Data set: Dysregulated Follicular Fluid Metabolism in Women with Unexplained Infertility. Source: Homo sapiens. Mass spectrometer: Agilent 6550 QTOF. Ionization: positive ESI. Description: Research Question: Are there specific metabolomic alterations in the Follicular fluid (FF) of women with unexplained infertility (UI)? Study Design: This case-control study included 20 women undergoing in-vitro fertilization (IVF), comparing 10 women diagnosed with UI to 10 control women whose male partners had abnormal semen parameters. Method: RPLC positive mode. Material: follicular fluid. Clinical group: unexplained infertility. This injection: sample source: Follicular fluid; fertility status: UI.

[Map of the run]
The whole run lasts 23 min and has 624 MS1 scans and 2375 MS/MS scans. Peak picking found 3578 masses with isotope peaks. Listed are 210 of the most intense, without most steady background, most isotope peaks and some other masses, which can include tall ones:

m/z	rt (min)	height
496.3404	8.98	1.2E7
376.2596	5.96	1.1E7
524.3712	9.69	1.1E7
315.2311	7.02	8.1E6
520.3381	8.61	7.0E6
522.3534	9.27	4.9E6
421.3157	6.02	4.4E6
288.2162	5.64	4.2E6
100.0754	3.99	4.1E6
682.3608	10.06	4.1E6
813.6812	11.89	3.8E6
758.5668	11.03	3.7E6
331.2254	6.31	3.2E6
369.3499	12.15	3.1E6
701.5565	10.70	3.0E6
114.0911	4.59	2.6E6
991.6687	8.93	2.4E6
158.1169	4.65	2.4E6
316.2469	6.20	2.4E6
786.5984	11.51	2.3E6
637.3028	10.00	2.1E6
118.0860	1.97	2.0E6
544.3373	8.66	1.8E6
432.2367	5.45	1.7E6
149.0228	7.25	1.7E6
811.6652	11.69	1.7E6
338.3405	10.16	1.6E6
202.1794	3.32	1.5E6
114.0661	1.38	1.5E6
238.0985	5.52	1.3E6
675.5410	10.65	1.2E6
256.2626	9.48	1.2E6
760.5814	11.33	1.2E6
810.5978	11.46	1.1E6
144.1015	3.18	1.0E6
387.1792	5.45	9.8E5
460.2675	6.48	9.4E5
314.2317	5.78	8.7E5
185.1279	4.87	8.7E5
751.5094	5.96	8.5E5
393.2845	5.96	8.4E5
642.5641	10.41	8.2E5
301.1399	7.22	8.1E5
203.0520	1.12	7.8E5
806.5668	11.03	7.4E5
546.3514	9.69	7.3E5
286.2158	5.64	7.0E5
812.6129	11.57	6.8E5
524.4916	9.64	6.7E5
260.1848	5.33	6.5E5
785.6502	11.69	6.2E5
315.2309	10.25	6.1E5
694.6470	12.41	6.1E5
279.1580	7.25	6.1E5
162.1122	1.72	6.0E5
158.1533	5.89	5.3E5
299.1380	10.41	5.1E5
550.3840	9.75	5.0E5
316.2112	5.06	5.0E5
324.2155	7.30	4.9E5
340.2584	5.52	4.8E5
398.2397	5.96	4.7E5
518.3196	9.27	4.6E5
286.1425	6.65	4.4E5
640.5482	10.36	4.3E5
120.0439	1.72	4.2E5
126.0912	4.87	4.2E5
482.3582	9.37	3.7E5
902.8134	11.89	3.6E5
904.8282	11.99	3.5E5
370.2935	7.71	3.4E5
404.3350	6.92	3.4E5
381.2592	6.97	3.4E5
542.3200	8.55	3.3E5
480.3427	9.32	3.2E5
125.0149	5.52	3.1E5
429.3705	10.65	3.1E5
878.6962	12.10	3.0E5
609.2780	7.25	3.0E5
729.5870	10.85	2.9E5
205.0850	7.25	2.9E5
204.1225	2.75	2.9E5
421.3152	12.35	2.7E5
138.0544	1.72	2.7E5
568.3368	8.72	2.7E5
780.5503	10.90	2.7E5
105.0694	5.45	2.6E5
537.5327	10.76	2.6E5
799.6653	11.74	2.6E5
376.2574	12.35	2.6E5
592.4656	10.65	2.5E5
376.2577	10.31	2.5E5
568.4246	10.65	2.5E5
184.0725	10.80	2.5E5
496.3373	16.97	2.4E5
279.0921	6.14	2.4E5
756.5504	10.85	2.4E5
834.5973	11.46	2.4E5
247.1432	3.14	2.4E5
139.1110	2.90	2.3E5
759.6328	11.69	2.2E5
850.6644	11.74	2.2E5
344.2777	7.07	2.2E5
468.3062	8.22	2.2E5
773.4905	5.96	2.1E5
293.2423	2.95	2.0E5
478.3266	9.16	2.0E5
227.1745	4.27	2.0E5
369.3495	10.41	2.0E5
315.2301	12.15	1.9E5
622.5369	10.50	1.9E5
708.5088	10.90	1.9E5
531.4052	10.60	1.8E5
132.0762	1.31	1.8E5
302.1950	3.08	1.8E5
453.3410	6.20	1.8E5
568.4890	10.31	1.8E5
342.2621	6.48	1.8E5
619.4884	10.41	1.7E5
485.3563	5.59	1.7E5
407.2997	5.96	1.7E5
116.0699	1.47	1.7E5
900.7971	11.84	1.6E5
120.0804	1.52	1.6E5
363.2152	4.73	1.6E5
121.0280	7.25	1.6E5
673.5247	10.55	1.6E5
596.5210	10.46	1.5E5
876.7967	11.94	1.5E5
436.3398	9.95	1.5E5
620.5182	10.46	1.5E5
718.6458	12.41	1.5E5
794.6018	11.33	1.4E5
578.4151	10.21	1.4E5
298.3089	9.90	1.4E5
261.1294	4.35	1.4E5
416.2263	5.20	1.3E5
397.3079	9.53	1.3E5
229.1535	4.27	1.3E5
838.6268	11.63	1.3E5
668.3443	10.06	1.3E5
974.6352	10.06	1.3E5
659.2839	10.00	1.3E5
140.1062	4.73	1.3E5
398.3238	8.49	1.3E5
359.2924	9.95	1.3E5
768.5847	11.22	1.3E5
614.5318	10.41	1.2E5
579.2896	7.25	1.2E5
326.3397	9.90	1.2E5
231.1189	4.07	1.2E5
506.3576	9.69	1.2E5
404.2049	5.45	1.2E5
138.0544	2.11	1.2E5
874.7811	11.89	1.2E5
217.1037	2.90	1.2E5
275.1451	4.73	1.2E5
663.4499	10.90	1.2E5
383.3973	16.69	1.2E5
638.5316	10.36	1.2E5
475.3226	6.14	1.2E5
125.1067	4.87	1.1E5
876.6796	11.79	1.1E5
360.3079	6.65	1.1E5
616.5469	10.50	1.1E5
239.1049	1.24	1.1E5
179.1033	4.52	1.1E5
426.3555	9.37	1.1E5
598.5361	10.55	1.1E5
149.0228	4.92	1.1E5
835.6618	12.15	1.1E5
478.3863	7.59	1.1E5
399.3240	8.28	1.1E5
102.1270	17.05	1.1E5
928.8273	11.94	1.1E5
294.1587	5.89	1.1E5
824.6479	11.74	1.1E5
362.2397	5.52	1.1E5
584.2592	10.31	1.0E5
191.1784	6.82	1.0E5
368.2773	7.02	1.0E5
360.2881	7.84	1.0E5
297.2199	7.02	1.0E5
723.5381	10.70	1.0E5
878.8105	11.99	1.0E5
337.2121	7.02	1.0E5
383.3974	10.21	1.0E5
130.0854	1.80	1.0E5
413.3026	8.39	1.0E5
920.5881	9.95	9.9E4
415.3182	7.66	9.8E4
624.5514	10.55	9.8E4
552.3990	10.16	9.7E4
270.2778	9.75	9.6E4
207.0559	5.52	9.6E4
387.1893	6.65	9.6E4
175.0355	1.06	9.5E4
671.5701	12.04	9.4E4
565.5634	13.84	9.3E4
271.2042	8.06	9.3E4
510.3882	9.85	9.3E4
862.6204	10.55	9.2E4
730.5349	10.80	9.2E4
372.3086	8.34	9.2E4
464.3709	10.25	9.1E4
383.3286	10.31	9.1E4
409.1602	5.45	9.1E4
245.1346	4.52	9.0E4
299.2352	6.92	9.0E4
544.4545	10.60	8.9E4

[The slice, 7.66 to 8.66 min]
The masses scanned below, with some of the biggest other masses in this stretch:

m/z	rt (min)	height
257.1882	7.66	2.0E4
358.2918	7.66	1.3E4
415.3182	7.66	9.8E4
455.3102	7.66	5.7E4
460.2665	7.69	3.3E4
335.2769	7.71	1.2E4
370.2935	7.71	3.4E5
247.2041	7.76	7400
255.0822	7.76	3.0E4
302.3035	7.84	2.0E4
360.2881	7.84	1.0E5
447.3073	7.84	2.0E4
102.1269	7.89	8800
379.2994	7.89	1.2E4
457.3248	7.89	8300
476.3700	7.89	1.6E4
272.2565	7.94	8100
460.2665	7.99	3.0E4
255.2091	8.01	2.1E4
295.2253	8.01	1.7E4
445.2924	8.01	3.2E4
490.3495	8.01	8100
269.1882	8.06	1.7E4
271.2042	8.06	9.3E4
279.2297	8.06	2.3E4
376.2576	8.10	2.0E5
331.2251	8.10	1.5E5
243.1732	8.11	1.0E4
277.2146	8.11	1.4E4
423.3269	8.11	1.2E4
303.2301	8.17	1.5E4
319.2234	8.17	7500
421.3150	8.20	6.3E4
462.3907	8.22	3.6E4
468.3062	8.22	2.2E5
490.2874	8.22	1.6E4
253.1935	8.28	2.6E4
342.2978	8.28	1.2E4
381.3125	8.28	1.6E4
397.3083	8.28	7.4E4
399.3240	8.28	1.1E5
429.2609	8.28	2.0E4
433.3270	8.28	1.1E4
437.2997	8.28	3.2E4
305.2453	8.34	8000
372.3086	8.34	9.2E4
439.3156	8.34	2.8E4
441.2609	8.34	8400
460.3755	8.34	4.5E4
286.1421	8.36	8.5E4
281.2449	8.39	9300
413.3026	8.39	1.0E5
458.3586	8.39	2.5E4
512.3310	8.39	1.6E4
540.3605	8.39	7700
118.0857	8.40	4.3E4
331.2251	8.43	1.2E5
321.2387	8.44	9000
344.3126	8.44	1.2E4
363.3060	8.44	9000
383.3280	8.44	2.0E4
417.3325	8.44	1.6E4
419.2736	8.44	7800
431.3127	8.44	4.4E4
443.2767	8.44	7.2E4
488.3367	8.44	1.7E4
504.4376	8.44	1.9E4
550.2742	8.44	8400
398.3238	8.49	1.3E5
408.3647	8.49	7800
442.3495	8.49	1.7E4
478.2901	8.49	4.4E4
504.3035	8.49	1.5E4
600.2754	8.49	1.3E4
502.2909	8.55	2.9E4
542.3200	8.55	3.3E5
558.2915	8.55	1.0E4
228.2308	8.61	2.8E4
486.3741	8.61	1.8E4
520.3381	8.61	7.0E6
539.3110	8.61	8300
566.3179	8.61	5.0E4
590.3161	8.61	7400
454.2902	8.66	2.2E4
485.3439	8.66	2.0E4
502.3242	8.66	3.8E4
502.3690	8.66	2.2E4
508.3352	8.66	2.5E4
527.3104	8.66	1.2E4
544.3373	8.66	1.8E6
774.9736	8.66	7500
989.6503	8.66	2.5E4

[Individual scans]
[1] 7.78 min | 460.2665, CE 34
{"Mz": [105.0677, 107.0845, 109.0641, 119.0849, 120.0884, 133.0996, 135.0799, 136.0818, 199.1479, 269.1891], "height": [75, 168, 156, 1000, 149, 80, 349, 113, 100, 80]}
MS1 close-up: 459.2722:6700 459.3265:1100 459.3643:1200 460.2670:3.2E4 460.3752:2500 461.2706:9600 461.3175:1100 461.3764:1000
Ion formula C26H38NO6+; adduct and structure open. Confidence 0.92.
Assigned peaks:
269.1891 C19H25O+
199.1479 C15H19+
135.0799 C9H11O+
133.0996 C10H13+
119.0849 C9H11+
109.0641 C7H9O+
107.0845 C8H11+

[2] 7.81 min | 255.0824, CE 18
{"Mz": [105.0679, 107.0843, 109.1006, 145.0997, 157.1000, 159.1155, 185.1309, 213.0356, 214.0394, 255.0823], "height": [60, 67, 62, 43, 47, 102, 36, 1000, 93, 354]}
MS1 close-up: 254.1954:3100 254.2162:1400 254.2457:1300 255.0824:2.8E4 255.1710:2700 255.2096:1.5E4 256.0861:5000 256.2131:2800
Precursor loses C3H6 to 213.0356. Formula candidates: C16H15OS+, score 0.79. If right, neutral C16H14OS, [M+H]+. Assuming C16H15OS+: assigned product ions: 213.0356 C13H9OS+, 157.1000 C12H13+, 107.0843 C8H11+.

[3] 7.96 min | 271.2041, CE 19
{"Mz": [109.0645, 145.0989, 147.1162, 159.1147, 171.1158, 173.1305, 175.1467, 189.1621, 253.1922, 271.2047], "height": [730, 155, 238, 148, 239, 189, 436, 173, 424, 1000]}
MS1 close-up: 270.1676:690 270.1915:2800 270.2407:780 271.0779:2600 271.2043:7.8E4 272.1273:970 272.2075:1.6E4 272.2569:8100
Ion formula C19H27O+; adduct and structure open. Confidence 1.00.
Possible structures for C19H26O [M+H]+ (probability):
Androstadienoned, CC12C=CCC1C1CCC3=CC(=O)CCC3(C)C1CC2, p=0.08
CC12CCC(=O)C=C1CCC1C2CCC23CC2CCC13, p=0.05
CC1CC=C2C1CCC1C2CCC2=CC(=O)CCC21C, p=0.05
none of these, p=0.82
Assigned peaks:
271.2047 precursor
189.1621 C14H21+ (C5H6O lost)
175.1467 C13H19+ (C6H8O lost)
173.1305 C13H17+ (C6H10O lost)
171.1158 C13H15+
147.1162 C11H15+
109.0645 C7H9O+

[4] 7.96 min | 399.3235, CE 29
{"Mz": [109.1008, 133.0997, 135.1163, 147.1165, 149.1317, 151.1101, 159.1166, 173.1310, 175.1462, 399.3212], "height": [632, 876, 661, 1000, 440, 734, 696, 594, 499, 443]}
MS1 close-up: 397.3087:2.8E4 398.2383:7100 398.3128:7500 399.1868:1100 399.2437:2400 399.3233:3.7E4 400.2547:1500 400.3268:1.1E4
Ion formula C27H43O2+; adduct and structure open. Confidence 0.99.
Assigned peaks:
399.3212 precursor
175.1462 C13H19+
173.1310 C13H17+
159.1166 C12H15+
151.1101 C10H15O+
149.1317 C11H17+
147.1165 C11H15+
135.1163 C10H15+
133.0997 C10H13+
109.1008 C8H13+

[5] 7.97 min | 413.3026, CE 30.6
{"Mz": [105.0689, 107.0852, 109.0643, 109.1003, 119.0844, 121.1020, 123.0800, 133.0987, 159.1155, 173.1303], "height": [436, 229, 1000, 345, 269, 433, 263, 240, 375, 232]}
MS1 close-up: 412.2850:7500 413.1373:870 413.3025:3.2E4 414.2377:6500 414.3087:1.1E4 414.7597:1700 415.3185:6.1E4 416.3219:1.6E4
Likely formula C27H40O3 ([M+H]+, ion C27H41O3+). Confidence 0.72.
Possible structures for C27H40O3 [M+H]+ (probability):
spirost-4-en-3-one, CC1CCC2(OC1)OC1CC3C4CCC5=CC(=O)CCC5(C)C4CCC3(C)C1C2C, p=0.07
Calcipotriol, C=C1C(=CC=C2CCCC3(C)C2CCC3C(C)C=CC(O)C2CC2)CC(O)CC1O, p=0.05
CC1CCC(C(C)C2CCC3C4CCC5=CC(=O)CCC5(C)C4CCC23C)OC1=O, p=0.04
none of these, p=0.84
Assigned peaks:
159.1155 C12H15+
123.0800 C8H11O+
119.0844 C9H11+
109.1003 C8H13+
109.0643 C7H9O+
107.0852 C8H11+
105.0689 C8H9+

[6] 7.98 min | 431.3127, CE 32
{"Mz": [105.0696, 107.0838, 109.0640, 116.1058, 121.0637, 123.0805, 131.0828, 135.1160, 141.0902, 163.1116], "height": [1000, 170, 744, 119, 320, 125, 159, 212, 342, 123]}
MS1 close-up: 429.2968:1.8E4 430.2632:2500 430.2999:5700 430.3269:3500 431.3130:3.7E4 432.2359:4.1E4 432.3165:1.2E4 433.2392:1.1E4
Likely formula C27H42O4 ([M+H]+, ion C27H43O4+). Confidence 0.96.
Assigned peaks:
163.1116 C11H15O+
141.0902 C8H13O2+
135.1160 C10H15+
123.0805 C8H11O+
121.0637 C8H9O+
109.0640 C7H9O+
105.0696 C8H9+

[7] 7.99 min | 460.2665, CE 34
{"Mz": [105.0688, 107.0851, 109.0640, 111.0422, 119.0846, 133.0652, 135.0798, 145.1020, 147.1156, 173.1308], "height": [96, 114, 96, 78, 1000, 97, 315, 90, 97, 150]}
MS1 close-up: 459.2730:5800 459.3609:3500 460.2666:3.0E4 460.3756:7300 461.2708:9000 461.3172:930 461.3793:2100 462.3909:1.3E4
Tentative composition C26H38NO6+. Confidence 0.78.
Assigned peaks:
173.1308 C13H17+
147.1156 C11H15+
135.0798 C9H11O+
119.0846 C9H11+
109.0640 C7H9O+
107.0851 C8H11+
105.0688 C8H9+

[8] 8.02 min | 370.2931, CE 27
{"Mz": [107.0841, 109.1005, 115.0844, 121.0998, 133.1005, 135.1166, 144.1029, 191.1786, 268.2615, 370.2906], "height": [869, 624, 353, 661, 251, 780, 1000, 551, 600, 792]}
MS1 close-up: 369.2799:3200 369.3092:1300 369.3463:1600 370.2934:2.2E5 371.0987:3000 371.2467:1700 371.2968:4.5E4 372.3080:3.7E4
Small ions: 135.1166 C10H15+, 133.1005 C10H13+, 121.0998 C9H13+, 109.1005 C8H13+.

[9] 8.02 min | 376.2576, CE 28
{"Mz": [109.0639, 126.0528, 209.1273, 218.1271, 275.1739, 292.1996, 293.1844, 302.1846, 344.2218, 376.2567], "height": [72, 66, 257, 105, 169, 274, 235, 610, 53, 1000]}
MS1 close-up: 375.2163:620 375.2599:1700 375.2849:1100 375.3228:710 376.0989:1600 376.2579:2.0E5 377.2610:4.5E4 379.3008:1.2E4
Ion formula C21H34N3O3+; adduct and structure open. Confidence 0.94. Likely class: Benzene and substituted derivatives.
Assigned peaks:
376.2567 precursor
302.1846 C17H24N3O2+ (C4H10O lost)
293.1844 C16H25N2O3+ (C5H9N lost)
292.1996 C16H26N3O2+ (C5H8O lost)
275.1739 C16H23N2O2+
218.1271 C12H16N3O+
209.1273 C11H17N2O2+
109.0639 C7H9O+

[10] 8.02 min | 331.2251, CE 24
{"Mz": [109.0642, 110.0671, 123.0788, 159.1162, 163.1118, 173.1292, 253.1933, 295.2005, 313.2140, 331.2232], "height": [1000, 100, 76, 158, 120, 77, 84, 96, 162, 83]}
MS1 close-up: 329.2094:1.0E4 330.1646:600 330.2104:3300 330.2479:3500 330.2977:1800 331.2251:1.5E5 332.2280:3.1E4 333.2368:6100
Ion formula C21H31O3+; adduct and structure open. Confidence 1.00.
Assigned peaks:
331.2232 precursor
313.2140 C21H29O2+ (H2O lost)
253.1933 C19H25+ (C2H6O3 lost)
159.1162 C12H15+
123.0788 C8H11O+
109.0642 C7H9O+

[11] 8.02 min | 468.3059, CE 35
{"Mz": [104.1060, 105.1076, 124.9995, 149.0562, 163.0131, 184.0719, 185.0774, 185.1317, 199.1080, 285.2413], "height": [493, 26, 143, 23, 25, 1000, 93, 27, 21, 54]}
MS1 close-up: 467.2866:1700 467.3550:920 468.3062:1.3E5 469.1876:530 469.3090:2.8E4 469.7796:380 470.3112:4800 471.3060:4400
lysophosphatidylcholine; LPC 14:0; C22H46NO7P; [M+H]+.
Assigned peaks:
285.2413 C17H33O3+
184.0719 C5H15NO4P+
124.9995 C2H6O4P+
104.1060 C5H14NO+

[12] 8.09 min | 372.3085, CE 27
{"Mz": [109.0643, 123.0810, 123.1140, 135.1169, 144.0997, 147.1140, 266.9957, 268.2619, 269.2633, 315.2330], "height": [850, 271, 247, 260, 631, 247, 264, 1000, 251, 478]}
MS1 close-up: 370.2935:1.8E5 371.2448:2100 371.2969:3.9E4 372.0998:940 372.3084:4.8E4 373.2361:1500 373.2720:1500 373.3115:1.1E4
Tentative composition C21H42NO4+. This scan alone may not settle the call. Much of the strong signal is not assigned to this ion.

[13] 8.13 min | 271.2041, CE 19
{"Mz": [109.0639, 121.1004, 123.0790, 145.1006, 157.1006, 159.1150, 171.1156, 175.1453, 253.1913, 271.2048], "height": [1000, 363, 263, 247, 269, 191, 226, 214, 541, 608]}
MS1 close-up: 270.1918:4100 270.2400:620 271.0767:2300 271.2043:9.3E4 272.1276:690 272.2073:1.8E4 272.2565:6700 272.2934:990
Ion formula C19H27O+; adduct and structure open. Confidence 1.00.
Possible structures for C19H26O [M+H]+ (probability):
Androstadienoned, CC12C=CCC1C1CCC3=CC(=O)CCC3(C)C1CC2, p=0.08
CC12CCC(=O)C=C1CCC1C2CCC23CC2CCC13, p=0.05
CC1CC=C2C1CCC1C2CCC2=CC(=O)CCC21C, p=0.05
none of these, p=0.82
Assigned peaks:
271.2048 precursor
171.1156 C13H15+
159.1150 C12H15+
157.1006 C12H13+
145.1006 C11H13+
123.0790 C8H11O+
121.1004 C9H13+
109.0639 C7H9O+

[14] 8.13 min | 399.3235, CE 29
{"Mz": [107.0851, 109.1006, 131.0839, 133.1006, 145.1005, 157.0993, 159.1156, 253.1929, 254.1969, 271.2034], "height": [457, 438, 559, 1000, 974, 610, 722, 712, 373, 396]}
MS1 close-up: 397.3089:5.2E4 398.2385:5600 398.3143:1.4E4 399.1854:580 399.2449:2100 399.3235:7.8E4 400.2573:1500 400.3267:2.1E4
Ion formula C27H43O2+; adduct and structure open. Confidence 0.99.
Assigned peaks:
271.2034 C19H27O+
253.1929 C19H25+
159.1156 C12H15+
157.0993 C12H13+
145.1005 C11H13+
133.1006 C10H13+
131.0839 C10H11+
109.1006 C8H13+
107.0851 C8H11+

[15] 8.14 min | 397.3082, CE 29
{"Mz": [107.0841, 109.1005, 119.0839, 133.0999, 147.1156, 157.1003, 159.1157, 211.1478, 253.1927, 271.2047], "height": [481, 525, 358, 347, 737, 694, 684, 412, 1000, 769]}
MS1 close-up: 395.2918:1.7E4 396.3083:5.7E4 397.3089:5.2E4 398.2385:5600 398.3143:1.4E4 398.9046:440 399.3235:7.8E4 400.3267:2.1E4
Likely formula C27H40O2 ([M+H]+, ion C27H41O2+). Confidence 0.75.
Assigned peaks:
271.2047 C19H27O+
253.1927 C19H25+
211.1478 C16H19+
159.1157 C12H15+
157.1003 C12H13+
147.1156 C11H15+
133.0999 C10H13+
119.0839 C9H11+
109.1005 C8H13+
107.0841 C8H11+

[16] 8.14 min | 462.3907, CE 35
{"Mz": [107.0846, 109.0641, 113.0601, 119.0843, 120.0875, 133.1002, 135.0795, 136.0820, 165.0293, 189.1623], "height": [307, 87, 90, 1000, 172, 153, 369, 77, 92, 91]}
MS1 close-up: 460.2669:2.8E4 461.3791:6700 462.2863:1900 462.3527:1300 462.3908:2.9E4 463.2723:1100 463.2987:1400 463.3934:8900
Formula candidates: C29H52NO3+, score 0.82. If right, neutral C29H51NO3, [M+H]+. Assuming C29H52NO3+: assigned product ions: 189.1623 C14H21+, 135.0795 C9H11O+, 133.1002 C10H13+, 119.0843 C9H11+, 109.0641 C7H9O+, 107.0846 C8H11+.

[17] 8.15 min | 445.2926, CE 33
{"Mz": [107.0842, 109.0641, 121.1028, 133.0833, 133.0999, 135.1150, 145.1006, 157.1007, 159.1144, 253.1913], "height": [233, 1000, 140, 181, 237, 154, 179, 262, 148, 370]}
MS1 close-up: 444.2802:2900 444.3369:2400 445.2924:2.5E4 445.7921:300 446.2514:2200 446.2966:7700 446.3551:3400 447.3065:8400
Tentative composition C27H41O5+. This scan alone may not settle the call. Confidence 0.78.
Assigned peaks:
157.1007 C12H13+
145.1006 C11H13+
133.0999 C10H13+
109.0641 C7H9O+
107.0842 C8H11+

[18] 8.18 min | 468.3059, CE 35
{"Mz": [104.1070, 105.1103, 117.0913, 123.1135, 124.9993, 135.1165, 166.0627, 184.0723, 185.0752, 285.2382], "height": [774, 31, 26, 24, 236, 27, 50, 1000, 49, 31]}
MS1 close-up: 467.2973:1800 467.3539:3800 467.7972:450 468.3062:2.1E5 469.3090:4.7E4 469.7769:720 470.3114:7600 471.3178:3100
Lipid: LPC 14:0 (C22H46NO7P, [M+H]+). The spectrum gives chain length, not branching or attachment site.
Assigned peaks:
184.0723 C5H15NO4P+
166.0627 C5H13NO3P+
124.9993 C2H6O4P+
104.1070 C5H14NO+

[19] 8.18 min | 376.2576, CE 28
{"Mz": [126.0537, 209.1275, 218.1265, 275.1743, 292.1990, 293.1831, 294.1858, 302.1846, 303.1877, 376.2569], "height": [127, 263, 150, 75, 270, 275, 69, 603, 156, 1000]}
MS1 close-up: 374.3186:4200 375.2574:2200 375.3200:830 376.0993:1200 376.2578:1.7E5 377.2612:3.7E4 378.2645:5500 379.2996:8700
Likely formula C21H33N3O3 ([M+H]+, ion C21H34N3O3+). Confidence 0.91.
Possible structures for C21H33N3O3 [M+H]+ (probability):
CC(C)(C)C(=O)Nc1cc(NC(=O)C(C)(C)C)cc(NC(=O)C(C)(C)C)c1, p=0.62
none of these, p=0.38
Assigned peaks:
376.2569 precursor
302.1846 C17H24N3O2+ (C4H10O lost)
293.1831 C16H25N2O3+ (C5H9N lost)
292.1990 C16H26N3O2+ (C5H8O lost)
275.1743 C16H23N2O2+
218.1265 C12H16N3O+
209.1275 C11H17N2O2+
126.0537 C6H8NO2+

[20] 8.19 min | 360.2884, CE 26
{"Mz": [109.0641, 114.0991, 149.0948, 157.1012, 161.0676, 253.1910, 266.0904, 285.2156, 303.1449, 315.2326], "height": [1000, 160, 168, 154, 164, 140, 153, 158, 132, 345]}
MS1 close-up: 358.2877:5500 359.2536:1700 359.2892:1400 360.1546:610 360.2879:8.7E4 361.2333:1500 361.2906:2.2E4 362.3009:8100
Tentative composition C23H38NO2+.

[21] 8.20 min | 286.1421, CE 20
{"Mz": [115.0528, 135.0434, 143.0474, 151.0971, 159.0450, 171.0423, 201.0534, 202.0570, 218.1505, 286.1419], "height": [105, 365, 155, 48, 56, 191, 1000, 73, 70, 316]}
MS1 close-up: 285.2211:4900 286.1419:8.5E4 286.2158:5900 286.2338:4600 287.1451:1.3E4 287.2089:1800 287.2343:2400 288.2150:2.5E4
Putatively Piperine (C17H19NO3, [M+H]+): O=C(C=CC=Cc1ccc2c(c1)OCO2)N1CCCCC1 Stereochemistry is not determined.
Assigned peaks:
286.1419 precursor
201.0534 C12H9O3+ (C5H11N lost)
171.0423 C11H7O2+
143.0474 C10H7O+
135.0434 C8H7O2+
115.0528 C9H7+

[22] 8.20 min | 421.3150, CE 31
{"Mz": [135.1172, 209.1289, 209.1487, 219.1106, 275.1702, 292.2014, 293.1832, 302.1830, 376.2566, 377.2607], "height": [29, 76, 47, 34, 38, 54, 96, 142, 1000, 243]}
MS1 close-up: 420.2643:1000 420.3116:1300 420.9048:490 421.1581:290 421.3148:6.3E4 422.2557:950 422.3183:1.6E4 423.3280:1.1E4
Precursor loses C2H7N to 376.2566. Formula candidates: C23H41N4O3+, score 0.30.

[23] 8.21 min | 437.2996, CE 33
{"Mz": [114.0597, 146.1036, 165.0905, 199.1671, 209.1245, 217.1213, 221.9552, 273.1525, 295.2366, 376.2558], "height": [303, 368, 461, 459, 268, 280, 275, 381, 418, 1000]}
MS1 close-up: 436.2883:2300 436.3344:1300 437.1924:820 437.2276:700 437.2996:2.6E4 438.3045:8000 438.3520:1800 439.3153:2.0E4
Ion formula C27H42NaO3+; adduct and structure open. This ion alone may not settle the call. Much of the strong signal is not assigned to this ion.

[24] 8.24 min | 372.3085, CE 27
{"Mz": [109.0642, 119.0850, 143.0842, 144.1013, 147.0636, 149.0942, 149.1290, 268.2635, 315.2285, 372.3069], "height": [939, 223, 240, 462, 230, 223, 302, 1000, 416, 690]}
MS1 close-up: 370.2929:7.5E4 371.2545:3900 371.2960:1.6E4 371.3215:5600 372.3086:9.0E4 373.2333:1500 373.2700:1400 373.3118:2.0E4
Tentative composition C21H42NO4+.

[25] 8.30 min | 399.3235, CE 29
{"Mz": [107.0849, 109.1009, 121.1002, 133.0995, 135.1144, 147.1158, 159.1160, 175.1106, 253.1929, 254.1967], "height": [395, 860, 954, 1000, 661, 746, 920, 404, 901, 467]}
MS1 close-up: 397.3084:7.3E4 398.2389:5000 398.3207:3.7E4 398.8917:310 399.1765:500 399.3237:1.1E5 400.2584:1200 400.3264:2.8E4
Ion formula C27H43O2+; adduct and structure open. Confidence 0.99.
Assigned peaks:
253.1929 C19H25+
175.1106 C12H15O+
159.1160 C12H15+
147.1158 C11H15+
133.0995 C10H13+
121.1002 C9H13+
109.1009 C8H13+
107.0849 C8H11+

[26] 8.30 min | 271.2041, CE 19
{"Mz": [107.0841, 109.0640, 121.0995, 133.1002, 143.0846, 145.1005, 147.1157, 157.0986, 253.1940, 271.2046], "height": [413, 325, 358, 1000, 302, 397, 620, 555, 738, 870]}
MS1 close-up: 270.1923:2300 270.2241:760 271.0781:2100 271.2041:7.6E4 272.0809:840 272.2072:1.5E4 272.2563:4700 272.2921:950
Tentative composition C19H27O+. Confidence 0.51.
Assigned peaks:
271.2046 precursor
253.1940 C19H25+ (H2O lost)
147.1157 C11H15+
145.1005 C11H13+
143.0846 C11H11+
133.1002 C10H13+
121.0995 C9H13+
109.0640 C7H9O+
107.0841 C8H11+

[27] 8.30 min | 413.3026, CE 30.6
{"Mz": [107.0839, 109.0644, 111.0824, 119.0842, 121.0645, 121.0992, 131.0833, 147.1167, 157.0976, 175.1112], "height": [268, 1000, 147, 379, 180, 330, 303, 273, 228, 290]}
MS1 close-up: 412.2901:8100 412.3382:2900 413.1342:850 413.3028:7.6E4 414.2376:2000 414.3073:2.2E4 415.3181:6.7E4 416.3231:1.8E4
This mass peaks at the same time as that of scan 6, and together they fit one molecule, C27H42O4, as [M+H]+ there and [M+H-H2O]+ here. So this ion is probably C27H41O3+.
Possible structures for C27H40O3 [M+H]+ (probability):
spirost-4-en-3-one, CC1CCC2(OC1)OC1CC3C4CCC5=CC(=O)CCC5(C)C4CCC3(C)C1C2C, p=0.25
CC(CCCC(C)C1C=CC2C3CCC4=CC(=O)CCC4(C)C3CCC12C)C(=O)O, p=0.03
CC1CCC(C(C)C2CCC3C4CCC5=CC(=O)CCC5(C)C4CCC23C)OC1=O, p=0.03
none of these, p=0.69
Assigned peaks:
175.1112 C12H15O+
147.1167 C11H15+
121.0645 C8H9O+
119.0842 C9H11+
109.0644 C7H9O+

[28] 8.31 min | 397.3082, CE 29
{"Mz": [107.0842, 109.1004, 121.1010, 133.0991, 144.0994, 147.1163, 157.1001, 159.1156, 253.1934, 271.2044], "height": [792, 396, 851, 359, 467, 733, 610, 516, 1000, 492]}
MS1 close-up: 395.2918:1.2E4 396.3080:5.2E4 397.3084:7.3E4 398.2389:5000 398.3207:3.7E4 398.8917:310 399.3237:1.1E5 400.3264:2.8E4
Ion formula C27H41O2+; adduct and structure open. Confidence 1.00.
Assigned peaks:
271.2044 C19H27O+
253.1934 C19H25+
159.1156 C12H15+
157.1001 C12H13+
147.1163 C11H15+
121.1010 C9H13+
109.1004 C8H13+
107.0842 C8H11+

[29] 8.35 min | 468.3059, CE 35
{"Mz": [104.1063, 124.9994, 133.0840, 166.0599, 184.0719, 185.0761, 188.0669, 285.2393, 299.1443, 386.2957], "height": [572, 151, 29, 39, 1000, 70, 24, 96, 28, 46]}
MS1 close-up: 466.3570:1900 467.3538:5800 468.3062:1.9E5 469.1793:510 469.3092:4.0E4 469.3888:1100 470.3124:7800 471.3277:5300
Level 3: LPC 14:0 | C22H46NO7P | [M+H]+. Branching and the place of the chain on the backbone are not determined.
Assigned peaks:
184.0719 C5H15NO4P+
124.9994 C2H6O4P+
104.1063 C5H14NO+

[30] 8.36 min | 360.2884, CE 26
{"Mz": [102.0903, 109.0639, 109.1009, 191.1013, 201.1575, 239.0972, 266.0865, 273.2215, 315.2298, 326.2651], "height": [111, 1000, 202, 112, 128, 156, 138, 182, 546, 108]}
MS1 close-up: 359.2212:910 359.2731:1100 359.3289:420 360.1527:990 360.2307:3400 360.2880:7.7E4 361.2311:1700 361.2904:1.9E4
Tentative composition C23H38NO2+. Confidence 0.73.
Assigned peaks:
315.2298 C21H31O2+ (C2H7N lost)
109.1009 C8H13+
109.0639 C7H9O+
102.0903 C5H12NO+

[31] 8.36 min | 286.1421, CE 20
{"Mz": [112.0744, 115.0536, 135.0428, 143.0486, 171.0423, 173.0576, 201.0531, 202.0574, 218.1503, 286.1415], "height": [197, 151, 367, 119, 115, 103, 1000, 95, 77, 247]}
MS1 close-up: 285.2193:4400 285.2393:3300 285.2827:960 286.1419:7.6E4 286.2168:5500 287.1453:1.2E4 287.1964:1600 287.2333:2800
Level 3: C17H19NO3 | [M+H]+ | Piperine or isomer | O=C(C=CC=Cc1ccc2c(c1)OCO2)N1CCCCC1.
Assigned peaks:
286.1415 precursor
201.0531 C12H9O3+ (C5H11N lost)
171.0423 C11H7O2+
143.0486 C10H7O+
135.0428 C8H7O2+
115.0536 C9H7+
112.0744 C6H10NO+

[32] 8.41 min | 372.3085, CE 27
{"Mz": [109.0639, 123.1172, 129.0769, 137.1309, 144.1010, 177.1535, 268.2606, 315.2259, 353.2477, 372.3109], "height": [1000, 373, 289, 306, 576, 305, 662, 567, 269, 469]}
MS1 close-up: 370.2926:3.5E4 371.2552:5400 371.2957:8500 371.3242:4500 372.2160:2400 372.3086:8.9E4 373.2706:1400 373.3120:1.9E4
Tentative composition C21H42NO4+. This scan alone may not settle the call.

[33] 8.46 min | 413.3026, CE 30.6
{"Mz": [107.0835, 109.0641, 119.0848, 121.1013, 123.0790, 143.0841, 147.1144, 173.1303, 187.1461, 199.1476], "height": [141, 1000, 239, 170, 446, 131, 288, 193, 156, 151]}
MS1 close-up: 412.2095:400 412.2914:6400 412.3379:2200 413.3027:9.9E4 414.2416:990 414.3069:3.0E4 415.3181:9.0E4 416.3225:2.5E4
This mass peaks at the same time as that of scan 6, and the two masses fit one molecule, C27H42O4, as [M+H]+ there and [M+H-H2O]+ here. So this ion is probably C27H41O3+.
Possible structures for C27H40O3 [M+H]+ (probability):
spirost-4-en-3-one, CC1CCC2(OC1)OC1CC3C4CCC5=CC(=O)CCC5(C)C4CCC3(C)C1C2C, p=0.31
CC(CCCC(C)C1C=CC2C3CCC4=CC(=O)CCC4(C)C3CCC12C)C(=O)O, p=0.04
CC1CCC(C(C)C2CCC3C4CCC5=CC(=O)CCC5(C)C4CCC23C)OC1=O, p=0.04
none of these, p=0.61
Assigned peaks:
199.1476 C15H19+
187.1461 C14H19+
143.0841 C11H11+
123.0790 C8H11O+
121.1013 C9H13+
119.0848 C9H11+
109.0641 C7H9O+

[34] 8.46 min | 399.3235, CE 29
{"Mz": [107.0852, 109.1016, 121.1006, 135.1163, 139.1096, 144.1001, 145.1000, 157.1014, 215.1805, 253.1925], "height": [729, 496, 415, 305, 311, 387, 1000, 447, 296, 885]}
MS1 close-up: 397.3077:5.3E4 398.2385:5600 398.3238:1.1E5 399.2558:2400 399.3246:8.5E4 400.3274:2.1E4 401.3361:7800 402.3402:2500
Tentative composition C27H43O2+. Confidence 0.83.
Possible structures (probability):
CC1=C(CCC(C)C)OC2CC3C4CC=C5CC(O)CCC5(C)C4CCC3(C)C12 as [M+H]+, p=0.22
CC(C)CCC(=O)C(C)C1C(=O)CC2C3CC=C4CCCCC4(C)C3CCC21C as [M+H]+, p=0.04
hydroxy-22-oxocholesterol, CC(C)CCC(=O)C(C)C1C(O)CC2C3CC=C4CC(O)CCC4(C)C3CCC21C as [M+H-H2O]+, p=0.04
CC(CO)CCC(O)C(C)C1C(O)CC2C3CC=C4CC(O)CCC4(C)C3CCC21C as [M+H-2H2O]+, p=0.04
none of these, p=0.66
Assigned peaks:
253.1925 C19H25+
145.1000 C11H13+
135.1163 C10H15+
121.1006 C9H13+
107.0852 C8H11+

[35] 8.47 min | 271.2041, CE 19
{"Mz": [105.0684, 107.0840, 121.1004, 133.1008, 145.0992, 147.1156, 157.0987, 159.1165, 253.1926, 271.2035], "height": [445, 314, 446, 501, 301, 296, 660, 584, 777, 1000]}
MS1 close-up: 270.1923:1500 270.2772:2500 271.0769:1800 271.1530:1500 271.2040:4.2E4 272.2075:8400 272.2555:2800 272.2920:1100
Ion formula C19H27O+; adduct and structure open. Confidence 1.00.
Possible structures (probability):
CC12C=CC=C1C1CC=C3CC(O)CCC3(C)C1CC2 as [M+H]+, p=0.07
CC12CCC(O)CC1=CCC1C2CCC23CC2=CCC13 as [M+H]+, p=0.07
Dehydroepiandrosterone, CC12CCC3C(CC=C4CC(O)CCC43C)C1CCC2=O as [M+H-H2O]+, p=0.04
none of these, p=0.82
Assigned peaks:
271.2035 precursor
253.1926 C19H25+ (H2O lost)
159.1165 C12H15+
147.1156 C11H15+
133.1008 C10H13+
121.1004 C9H13+
107.0840 C8H11+
105.0684 C8H9+

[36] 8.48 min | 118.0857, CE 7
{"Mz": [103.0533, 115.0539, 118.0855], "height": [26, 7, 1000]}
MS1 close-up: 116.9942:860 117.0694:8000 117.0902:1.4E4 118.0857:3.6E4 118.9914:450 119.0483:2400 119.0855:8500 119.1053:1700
Tentative composition C5H12NO2+.

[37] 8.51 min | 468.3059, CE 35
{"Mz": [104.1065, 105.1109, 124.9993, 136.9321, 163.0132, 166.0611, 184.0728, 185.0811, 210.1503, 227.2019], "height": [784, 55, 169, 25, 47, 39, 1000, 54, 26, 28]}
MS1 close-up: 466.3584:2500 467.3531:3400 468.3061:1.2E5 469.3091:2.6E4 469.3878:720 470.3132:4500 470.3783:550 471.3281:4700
Lipid: LPC 14:0 (C22H46NO7P, [M+H]+).
Assigned peaks:
184.0728 C5H15NO4P+
124.9993 C2H6O4P+
104.1065 C5H14NO+

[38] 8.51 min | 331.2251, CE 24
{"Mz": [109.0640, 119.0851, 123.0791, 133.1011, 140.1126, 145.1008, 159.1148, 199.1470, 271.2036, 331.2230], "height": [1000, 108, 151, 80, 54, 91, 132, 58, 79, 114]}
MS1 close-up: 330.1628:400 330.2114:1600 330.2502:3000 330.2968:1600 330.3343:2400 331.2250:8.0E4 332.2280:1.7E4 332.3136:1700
Tentatively hydroxyprogesterone, CC(=O)C1(O)CCC2C3CCC4=CC(=O)CCC4(C)C3CCC21C (C21H30O3, [M+H]+). Confidence 0.54. Likely class: Steroids and steroid derivatives.
Possible structures for C21H30O3 [M+H]+ (probability):
hydroxyprogesterone, CC(=O)C1(O)CCC2C3CCC4=CC(=O)CCC4(C)C3CCC21C, p=0.54
16alpha-hydroxyprogesterone, CC(=O)C1C(O)CC2C3CCC4=CC(=O)CCC4(C)C3CCC21C, p=0.11
CC(=O)C1CCC2(O)C3CCC4=CC(=O)CCC4(C)C3CCC12C, p=0.05
CC(=O)C1(O)CC(C)C2C3CCC4=CC(=O)CCC4C3CCC21C, p=0.05
15beta-Hydroxyprogesterone, CC(=O)C1CC(O)C2C3CCC4=CC(=O)CCC4(C)C3CCC12C, p=0.03
none of these, p=0.22
Assigned peaks:
331.2230 precursor
271.2036 C19H27O+ (C2H4O2 lost)
199.1470 C15H19+
145.1008 C11H13+
133.1011 C10H13+
123.0791 C8H11O+
119.0851 C9H11+
109.0640 C7H9O+

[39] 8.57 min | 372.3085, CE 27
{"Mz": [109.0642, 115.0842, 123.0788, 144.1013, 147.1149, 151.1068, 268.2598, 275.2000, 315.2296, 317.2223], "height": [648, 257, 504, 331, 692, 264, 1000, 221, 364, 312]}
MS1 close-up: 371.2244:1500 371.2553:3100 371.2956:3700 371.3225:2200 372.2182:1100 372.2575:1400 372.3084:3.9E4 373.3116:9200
Tentative composition C21H42NO4+. This scan alone may not settle the call.

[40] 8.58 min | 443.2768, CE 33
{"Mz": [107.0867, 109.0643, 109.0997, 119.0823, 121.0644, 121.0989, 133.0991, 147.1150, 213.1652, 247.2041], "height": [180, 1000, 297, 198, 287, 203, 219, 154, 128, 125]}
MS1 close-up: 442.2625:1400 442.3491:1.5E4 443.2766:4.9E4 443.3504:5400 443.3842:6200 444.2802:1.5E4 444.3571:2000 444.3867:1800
Tentative composition C27H39O5+. This scan alone may not settle the call. Confidence 0.80.
Assigned peaks:
247.2041 C17H27O+
147.1150 C11H15+
121.0644 C8H9O+
109.0997 C8H13+
109.0643 C7H9O+

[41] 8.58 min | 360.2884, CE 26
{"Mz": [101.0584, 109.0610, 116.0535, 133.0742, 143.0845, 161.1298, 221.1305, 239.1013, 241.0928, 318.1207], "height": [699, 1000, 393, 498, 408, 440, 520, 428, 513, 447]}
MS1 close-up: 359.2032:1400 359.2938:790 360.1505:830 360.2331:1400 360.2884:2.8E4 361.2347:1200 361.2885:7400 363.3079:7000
Tentative composition C23H38NO2+. This scan alone may not settle the call. Much of the strong signal is not assigned to this ion.

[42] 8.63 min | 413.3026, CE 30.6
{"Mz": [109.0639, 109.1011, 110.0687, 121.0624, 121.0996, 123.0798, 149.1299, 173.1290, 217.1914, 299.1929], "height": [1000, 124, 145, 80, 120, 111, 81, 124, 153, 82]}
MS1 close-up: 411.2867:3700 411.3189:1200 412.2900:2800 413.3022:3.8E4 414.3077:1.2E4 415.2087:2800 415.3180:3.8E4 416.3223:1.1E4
This mass peaks at the same time as that of scan 6, and together they fit one molecule, C27H42O4, as [M+H]+ there and [M+H-H2O]+ here. So this ion is probably C27H41O3+.
Assigned peaks:
123.0798 C8H11O+
121.0996 C9H13+
109.1011 C8H13+
109.0639 C7H9O+

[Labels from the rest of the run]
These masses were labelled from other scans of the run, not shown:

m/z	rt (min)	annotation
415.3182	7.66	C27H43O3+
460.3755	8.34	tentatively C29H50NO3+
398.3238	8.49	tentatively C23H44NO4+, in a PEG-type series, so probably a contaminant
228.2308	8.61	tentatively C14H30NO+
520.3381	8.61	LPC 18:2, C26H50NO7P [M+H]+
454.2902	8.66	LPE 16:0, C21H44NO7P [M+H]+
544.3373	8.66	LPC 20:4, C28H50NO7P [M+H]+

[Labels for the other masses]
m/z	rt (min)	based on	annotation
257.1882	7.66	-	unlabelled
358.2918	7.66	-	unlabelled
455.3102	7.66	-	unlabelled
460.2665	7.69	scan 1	C26H38NO6+
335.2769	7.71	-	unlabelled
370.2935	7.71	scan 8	unlabelled
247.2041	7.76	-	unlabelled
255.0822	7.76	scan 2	unlabelled
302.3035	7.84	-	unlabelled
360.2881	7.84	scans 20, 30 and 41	tentatively C23H38NO2+
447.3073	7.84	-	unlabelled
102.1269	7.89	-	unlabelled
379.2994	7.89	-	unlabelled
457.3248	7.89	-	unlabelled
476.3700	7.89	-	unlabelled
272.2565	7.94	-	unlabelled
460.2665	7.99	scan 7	tentatively C26H38NO6+
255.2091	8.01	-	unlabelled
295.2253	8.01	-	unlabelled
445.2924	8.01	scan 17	tentatively C27H41O5+
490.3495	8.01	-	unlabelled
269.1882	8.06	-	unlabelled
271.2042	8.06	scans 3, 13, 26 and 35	C19H27O+
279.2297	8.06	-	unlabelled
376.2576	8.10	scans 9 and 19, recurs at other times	probably C21H33N3O3 [M+H]+ (perhaps background, or a peak's tail)
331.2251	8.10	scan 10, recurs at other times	C21H31O3+ (perhaps background, or a peak's tail)
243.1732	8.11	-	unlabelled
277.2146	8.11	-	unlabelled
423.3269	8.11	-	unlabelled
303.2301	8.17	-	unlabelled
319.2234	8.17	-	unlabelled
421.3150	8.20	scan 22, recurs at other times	unlabelled (perhaps background, or a peak's tail)
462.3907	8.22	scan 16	unlabelled
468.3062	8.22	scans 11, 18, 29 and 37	LPC 14:0, C22H46NO7P [M+H]+
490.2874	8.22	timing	probably [M+Na]+ of the molecule that gives 468.3062 (LPC 14:0)
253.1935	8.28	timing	probably an in-source fragment of the molecule that gives 397.3083 (C27H40O2)
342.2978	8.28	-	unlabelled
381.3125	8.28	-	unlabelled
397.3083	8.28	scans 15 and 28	probably C27H40O2 [M+H]+
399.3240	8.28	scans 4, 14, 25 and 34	C27H43O2+
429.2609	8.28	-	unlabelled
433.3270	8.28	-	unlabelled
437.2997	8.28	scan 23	probably C27H42NaO3+ (the spectrum may be mixed)
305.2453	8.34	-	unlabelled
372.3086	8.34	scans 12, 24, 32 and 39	tentatively C21H42NO4+ (the spectrum may be mixed)
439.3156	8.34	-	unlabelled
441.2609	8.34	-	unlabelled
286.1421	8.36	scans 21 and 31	putatively Piperine, C17H19NO3 [M+H]+
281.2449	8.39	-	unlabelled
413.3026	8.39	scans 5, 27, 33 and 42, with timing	probably [M+H-H2O]+ of the molecule that gives 431.3127 (C27H42O4)
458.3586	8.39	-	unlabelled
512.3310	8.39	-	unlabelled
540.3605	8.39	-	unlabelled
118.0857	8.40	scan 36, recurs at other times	tentatively C5H12NO2+ (perhaps background, or a peak's tail)
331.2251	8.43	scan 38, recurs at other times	tentatively hydroxyprogesterone, C21H30O3 [M+H]+ (perhaps background, or a peak's tail)
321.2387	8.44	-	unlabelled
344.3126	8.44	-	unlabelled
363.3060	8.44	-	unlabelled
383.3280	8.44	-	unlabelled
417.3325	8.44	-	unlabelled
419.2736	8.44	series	probably an ethoxylated polymer, one of a series 44.026 Da apart in neutral mass
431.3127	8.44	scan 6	probably C27H42O4 [M+H]+
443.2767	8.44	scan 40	tentatively C27H39O5+
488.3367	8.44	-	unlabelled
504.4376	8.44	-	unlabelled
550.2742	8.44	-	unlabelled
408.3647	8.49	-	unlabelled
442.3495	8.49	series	probably an ethoxylated polymer, one of a series 44.026 Da apart in neutral mass
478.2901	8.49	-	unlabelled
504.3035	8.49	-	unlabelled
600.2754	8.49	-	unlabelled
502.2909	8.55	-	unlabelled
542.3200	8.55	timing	probably [M+Na]+ of the molecule that gives 520.3381 (LPC 18:2)
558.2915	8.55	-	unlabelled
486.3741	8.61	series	probably an ethoxylated polymer, one of a series 44.026 Da apart in neutral mass
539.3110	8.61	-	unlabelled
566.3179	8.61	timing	probably [M+Na]+ of the molecule that gives 544.3373 (LPC 20:4)
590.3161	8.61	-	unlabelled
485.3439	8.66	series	probably an ethoxylated polymer, one of a series 44.026 Da apart in neutral mass
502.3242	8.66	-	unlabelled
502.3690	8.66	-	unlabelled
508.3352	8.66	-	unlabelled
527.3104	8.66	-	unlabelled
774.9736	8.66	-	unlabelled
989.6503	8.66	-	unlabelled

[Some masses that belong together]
- At 8.22 min, 2 masses probably come from one molecule, LPC 14:0 (C22H46NO7P): 468.3062 [M+H]+ and 490.2874 [M+Na]+.
- At 8.28 min, 2 masses probably come from one molecule, C27H40O2: 397.3083 [M+H]+ and 253.1935 fragment.
- At 8.44 min, 2 masses probably come from one molecule, C27H42O4: 431.3127 [M+H]+ and 413.3026 [M+H-H2O]+.
- At 8.61 min, 2 masses probably come from one molecule, LPC 18:2 (C26H50NO7P): 520.3381 [M+H]+ and 542.3200 [M+Na]+.
- At 8.66 min, 2 masses probably come from one molecule, LPC 20:4 (C28H50NO7P): 544.3373 [M+H]+ and 566.3179 [M+Na]+.